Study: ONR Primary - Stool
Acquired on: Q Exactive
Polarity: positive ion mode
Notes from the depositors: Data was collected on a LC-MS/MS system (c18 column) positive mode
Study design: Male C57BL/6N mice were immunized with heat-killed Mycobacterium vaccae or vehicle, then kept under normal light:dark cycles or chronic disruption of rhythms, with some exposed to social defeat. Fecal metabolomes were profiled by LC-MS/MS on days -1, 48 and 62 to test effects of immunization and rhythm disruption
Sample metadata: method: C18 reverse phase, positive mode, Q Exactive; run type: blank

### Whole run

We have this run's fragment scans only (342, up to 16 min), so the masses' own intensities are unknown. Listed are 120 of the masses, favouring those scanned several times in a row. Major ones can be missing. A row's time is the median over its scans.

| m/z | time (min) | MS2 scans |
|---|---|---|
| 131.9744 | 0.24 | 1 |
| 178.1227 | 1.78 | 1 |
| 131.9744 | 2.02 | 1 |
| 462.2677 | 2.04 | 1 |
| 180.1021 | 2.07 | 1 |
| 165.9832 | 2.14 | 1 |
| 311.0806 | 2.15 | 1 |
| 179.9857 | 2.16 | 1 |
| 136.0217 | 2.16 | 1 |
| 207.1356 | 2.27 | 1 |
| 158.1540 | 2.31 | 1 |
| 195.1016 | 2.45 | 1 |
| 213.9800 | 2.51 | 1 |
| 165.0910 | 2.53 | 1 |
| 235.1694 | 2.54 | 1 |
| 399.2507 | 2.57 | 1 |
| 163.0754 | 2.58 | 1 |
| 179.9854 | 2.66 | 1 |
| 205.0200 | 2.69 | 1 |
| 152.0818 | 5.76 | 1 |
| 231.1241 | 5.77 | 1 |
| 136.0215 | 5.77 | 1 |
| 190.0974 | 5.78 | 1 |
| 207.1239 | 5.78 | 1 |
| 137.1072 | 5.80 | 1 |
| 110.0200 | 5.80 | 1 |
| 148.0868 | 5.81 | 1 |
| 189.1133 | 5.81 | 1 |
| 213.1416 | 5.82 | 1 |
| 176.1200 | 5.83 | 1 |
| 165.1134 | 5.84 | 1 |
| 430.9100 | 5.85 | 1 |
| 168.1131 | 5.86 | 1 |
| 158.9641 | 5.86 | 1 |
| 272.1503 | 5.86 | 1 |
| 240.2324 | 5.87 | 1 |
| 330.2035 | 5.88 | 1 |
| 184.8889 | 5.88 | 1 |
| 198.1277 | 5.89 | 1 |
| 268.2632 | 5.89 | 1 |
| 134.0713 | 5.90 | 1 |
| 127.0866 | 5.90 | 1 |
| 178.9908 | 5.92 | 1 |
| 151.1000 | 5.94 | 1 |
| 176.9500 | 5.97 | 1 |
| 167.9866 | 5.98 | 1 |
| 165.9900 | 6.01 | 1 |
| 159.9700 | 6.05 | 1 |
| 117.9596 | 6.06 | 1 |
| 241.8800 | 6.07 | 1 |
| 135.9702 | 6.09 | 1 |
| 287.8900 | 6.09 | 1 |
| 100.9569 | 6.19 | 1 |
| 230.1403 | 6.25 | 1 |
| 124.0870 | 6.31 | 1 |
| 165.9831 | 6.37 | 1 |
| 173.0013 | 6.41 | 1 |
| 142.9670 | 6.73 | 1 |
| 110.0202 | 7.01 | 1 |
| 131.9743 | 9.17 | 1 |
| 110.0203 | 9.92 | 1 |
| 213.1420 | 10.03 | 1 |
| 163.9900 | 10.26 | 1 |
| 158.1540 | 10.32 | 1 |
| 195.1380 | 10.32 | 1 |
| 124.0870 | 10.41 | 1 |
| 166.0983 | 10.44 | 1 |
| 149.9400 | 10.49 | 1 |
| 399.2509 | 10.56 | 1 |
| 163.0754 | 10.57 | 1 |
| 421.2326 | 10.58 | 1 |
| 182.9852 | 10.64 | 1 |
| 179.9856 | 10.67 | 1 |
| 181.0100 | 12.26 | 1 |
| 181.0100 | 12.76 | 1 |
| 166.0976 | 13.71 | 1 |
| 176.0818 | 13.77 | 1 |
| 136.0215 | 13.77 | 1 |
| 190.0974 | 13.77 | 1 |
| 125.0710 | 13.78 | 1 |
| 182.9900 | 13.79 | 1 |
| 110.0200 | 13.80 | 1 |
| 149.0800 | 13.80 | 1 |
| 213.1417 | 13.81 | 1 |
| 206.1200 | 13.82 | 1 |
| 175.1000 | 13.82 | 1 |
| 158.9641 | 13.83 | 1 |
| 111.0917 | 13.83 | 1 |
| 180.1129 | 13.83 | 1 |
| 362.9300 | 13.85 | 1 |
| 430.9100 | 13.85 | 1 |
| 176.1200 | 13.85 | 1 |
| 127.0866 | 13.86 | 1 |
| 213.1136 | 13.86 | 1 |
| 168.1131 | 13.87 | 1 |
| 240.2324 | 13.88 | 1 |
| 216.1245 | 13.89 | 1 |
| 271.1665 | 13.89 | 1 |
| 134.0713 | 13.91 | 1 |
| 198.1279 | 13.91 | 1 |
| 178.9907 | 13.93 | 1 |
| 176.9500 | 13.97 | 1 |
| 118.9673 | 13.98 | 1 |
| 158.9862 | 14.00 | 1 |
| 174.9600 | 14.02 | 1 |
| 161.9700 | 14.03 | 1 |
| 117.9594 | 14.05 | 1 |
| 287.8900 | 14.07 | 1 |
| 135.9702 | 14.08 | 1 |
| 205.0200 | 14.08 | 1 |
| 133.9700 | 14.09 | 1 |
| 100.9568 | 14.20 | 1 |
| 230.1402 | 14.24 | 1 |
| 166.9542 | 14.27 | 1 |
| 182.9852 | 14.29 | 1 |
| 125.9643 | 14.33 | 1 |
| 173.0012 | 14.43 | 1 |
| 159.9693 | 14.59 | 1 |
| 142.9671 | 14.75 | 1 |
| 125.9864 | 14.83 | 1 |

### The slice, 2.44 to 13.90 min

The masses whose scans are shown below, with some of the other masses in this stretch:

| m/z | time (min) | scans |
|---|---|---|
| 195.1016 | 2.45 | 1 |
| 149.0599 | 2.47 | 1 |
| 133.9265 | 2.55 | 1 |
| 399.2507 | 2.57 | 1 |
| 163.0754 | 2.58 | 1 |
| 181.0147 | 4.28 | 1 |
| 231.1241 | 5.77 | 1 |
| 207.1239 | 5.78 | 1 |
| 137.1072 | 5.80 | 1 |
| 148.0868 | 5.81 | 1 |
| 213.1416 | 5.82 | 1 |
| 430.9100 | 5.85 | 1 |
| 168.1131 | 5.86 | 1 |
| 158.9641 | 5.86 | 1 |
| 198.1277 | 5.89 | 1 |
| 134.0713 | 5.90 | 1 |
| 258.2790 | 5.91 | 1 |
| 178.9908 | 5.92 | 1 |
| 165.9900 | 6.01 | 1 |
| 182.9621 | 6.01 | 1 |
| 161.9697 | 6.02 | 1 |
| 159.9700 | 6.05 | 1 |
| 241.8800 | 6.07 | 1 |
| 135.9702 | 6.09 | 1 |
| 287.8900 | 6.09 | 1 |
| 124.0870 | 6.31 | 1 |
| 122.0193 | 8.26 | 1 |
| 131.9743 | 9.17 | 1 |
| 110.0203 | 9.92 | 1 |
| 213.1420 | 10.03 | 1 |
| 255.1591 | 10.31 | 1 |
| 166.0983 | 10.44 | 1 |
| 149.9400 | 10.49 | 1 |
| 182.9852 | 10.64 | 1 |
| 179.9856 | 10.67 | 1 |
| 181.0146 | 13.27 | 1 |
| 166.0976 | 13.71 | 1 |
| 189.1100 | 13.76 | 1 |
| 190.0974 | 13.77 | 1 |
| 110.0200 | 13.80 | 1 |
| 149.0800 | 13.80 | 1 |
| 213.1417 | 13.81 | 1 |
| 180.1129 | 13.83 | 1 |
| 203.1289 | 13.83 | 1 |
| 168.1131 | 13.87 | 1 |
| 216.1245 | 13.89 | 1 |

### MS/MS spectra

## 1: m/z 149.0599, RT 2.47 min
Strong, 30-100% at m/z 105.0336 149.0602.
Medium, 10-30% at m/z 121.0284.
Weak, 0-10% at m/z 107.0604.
Likely formula C9H8O2 ([M+H]+, ion C9H9O2+).
Structure candidates for C9H8O2 [M+H]+, most likely first:
Vinyl benzoate, C=COC(=O)c1ccccc1, p=37%
other, p=63%
Peak formulas, by exact mass:
m/z 105.0336 C7H5O+ (C2H4O lost)
m/z 121.0284 C7H5O2+ (C2H4 lost)
m/z 149.0602 C9H9O2+ (precursor)

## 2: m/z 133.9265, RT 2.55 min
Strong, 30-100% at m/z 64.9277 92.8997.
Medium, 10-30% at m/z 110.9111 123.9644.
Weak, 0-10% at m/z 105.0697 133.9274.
Likely inorganic or metal-containing ion.

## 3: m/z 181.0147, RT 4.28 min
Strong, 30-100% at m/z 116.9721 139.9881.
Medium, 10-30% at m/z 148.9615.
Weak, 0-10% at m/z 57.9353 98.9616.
Likely inorganic or metal-containing ion.

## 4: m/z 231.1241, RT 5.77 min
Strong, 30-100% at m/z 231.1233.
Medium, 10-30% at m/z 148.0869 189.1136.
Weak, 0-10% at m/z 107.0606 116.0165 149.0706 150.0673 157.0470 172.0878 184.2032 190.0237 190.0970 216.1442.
Likely formula C12H14N4O ([M+H]+, ion C12H15N4O+).
Peak formulas, by exact mass:
m/z 107.0606 C6H7N2+ (C6H8N2O lost)
m/z 148.0869 C8H10N3+ (C4H5NO lost)
m/z 149.0706 C8H9N2O+ (C4H6N2 lost)
m/z 172.0878 C10H10N3+ (C2H5NO lost)
m/z 189.1136 C10H13N4+ (C2H2O lost)
m/z 190.0970 C10H12N3O+ (C2H3N lost)
m/z 231.1233 C12H15N4O+ (precursor)

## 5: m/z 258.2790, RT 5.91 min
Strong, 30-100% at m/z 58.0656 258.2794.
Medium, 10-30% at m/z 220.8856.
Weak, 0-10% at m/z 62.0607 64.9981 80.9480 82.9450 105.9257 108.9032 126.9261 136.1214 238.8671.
Best ion formula, uncertain: C16H36NO+.

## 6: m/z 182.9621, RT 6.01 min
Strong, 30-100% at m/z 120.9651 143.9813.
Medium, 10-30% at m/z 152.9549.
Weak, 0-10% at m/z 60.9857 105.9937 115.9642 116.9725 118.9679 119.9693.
Likely inorganic or metal-containing ion.

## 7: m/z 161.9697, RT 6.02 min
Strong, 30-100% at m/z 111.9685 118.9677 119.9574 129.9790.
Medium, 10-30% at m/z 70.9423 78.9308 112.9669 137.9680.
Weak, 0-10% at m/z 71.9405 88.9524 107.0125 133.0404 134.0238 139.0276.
Likely inorganic or metal-containing ion.

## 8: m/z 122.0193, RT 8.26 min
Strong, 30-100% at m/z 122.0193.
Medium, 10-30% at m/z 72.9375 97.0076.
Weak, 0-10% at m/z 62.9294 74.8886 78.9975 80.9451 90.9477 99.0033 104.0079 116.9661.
Likely inorganic or metal-containing ion. A better scan would help confirm this.

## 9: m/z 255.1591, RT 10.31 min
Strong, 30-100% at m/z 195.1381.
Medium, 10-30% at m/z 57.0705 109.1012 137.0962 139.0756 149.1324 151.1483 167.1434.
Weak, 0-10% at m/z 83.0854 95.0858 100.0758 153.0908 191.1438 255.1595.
Likely formula C14H22O4 ([M+H]+, ion C14H23O4+).
Peak formulas, by exact mass:
m/z 57.0705 C4H9+ (C10H14O4 lost)
m/z 109.1012 C8H13+ (C6H10O4 lost)
m/z 137.0962 C9H13O+ (C5H10O3 lost)
m/z 139.0756 C8H11O2+ (C6H12O2 lost)
m/z 149.1324 C11H17+ (C3H6O4 lost)
m/z 151.1483 C11H19+ (C3H4O4 lost)
m/z 167.1434 C11H19O+ (C3H4O3 lost)
m/z 191.1438 C13H19O+ (CH2O2 + H2O lost)
m/z 195.1381 C12H19O2+ (C2H4O2 lost)
m/z 255.1595 C14H23O4+ (precursor)

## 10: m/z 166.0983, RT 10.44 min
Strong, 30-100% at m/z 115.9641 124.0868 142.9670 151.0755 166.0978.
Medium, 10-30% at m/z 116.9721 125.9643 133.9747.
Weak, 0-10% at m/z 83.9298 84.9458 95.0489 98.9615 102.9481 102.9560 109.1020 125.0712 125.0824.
Mass differences fit C2H2O to 124.0868.

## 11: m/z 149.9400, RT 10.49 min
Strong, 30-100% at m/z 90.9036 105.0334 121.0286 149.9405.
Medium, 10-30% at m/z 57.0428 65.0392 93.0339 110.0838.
Not annotated.

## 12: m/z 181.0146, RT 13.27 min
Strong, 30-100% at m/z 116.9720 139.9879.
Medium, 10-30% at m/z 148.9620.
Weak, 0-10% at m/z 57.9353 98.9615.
Likely inorganic or metal-containing ion.

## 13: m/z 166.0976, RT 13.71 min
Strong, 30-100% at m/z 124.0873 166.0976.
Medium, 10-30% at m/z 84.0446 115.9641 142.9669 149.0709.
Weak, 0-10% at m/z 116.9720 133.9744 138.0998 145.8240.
Likely formula C8H11N3O ([M+H]+, ion C8H12N3O+).
Structure candidates for C8H11N3O [M+H]+, most likely first:
N-(2,5-dimethylpyrimidin-4-yl)acetamide, CC(=O)Nc1nc(C)ncc1C (in silico), p=8%
N-(4,6-dimethylpyrimidin-2-yl)acetamide, CC(=O)Nc1nc(C)cc(C)n1, p=4%
other, p=88%
Peak formulas, by exact mass:
m/z 84.0446 C4H6NO+ (C4H6N2 lost)
m/z 124.0873 C6H10N3+ (C2H2O lost)
m/z 149.0709 C8H9N2O+ (NH3 lost)
m/z 166.0976 C8H12N3O+ (precursor)

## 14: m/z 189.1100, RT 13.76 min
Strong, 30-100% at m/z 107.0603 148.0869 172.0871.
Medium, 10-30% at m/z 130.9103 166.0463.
No confident match or formula.

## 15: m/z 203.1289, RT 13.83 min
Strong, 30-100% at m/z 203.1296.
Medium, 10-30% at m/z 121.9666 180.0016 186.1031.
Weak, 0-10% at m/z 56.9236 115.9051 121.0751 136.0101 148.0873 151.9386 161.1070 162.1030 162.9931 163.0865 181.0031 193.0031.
Best ion formula, uncertain: C11H15N4+. A better scan would help confirm this.

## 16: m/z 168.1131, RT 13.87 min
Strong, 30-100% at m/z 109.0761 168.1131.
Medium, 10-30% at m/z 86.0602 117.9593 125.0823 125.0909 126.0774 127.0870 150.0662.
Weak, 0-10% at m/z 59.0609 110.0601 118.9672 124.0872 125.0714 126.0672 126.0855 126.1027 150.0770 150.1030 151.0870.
Likely formula C8H13N3O ([M+H]+, ion C8H14N3O+).
Peak formulas, by exact mass:
m/z 59.0609 C2H7N2+ (C6H7NO lost)
m/z 86.0602 C4H8NO+ (C4H6N2 lost)
m/z 109.0761 C6H9N2+ (C2H5NO lost)
m/z 110.0601 C6H8NO+ (C2H6N2 lost)
m/z 124.0872 C6H10N3+ (C2H4O lost)
m/z 126.0672 C5H8N3O+ (C3H6 lost)
m/z 127.0870 C6H11N2O+ (C2H3N lost)
m/z 150.1030 C8H12N3+ (H2O lost)
m/z 151.0870 C8H11N2O+ (NH3 lost)
m/z 168.1131 C8H14N3O+ (precursor)

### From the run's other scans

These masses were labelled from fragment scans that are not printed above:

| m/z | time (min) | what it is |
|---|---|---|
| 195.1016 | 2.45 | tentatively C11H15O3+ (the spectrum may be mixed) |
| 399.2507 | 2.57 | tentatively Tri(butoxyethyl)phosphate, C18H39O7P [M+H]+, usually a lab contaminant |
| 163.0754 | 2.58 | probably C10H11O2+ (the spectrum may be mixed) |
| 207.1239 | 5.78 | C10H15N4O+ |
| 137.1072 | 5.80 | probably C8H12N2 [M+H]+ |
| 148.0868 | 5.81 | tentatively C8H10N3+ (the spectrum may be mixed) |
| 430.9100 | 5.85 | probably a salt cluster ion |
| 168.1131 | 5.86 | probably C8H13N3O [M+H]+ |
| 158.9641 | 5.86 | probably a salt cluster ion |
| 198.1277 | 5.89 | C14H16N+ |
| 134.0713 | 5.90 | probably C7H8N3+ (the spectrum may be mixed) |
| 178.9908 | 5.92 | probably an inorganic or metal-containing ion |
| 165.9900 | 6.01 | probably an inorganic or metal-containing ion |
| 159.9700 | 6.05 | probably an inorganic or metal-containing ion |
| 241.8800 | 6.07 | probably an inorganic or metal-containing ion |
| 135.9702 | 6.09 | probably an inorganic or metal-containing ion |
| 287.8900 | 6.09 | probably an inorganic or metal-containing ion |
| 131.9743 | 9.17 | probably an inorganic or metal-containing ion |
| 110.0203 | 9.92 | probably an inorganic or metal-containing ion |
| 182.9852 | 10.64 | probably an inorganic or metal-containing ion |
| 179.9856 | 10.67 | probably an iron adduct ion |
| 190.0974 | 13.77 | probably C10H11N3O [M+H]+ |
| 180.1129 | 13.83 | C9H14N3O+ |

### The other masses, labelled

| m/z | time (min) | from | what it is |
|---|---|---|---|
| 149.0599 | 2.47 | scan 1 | probably C9H8O2 [M+H]+ |
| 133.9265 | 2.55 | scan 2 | probably an inorganic or metal-containing ion |
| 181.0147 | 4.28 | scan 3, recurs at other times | probably an inorganic or metal-containing ion (perhaps background, or a peak's tail) |
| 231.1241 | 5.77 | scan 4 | probably C12H14N4O [M+H]+ |
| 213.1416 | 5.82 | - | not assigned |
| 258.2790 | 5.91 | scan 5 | tentatively C16H36NO+ |
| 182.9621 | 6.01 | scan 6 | probably an inorganic or metal-containing ion |
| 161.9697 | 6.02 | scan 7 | probably an inorganic or metal-containing ion |
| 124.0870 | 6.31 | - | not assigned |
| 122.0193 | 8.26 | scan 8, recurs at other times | probably an inorganic or metal-containing ion (perhaps background, or a peak's tail) |
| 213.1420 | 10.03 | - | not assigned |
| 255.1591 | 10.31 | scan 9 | probably C14H22O4 [M+H]+ |
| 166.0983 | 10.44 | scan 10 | not assigned |
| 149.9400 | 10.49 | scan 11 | not assigned |
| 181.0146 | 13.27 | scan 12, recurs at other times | probably an inorganic or metal-containing ion (perhaps background, or a peak's tail) |
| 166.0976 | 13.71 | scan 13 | probably C8H11N3O [M+H]+ |
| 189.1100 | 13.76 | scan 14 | not assigned |
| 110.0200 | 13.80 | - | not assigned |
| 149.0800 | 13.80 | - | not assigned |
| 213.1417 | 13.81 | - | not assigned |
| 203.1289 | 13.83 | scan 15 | tentatively C11H15N4+ |
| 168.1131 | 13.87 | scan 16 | probably C8H13N3O [M+H]+ |
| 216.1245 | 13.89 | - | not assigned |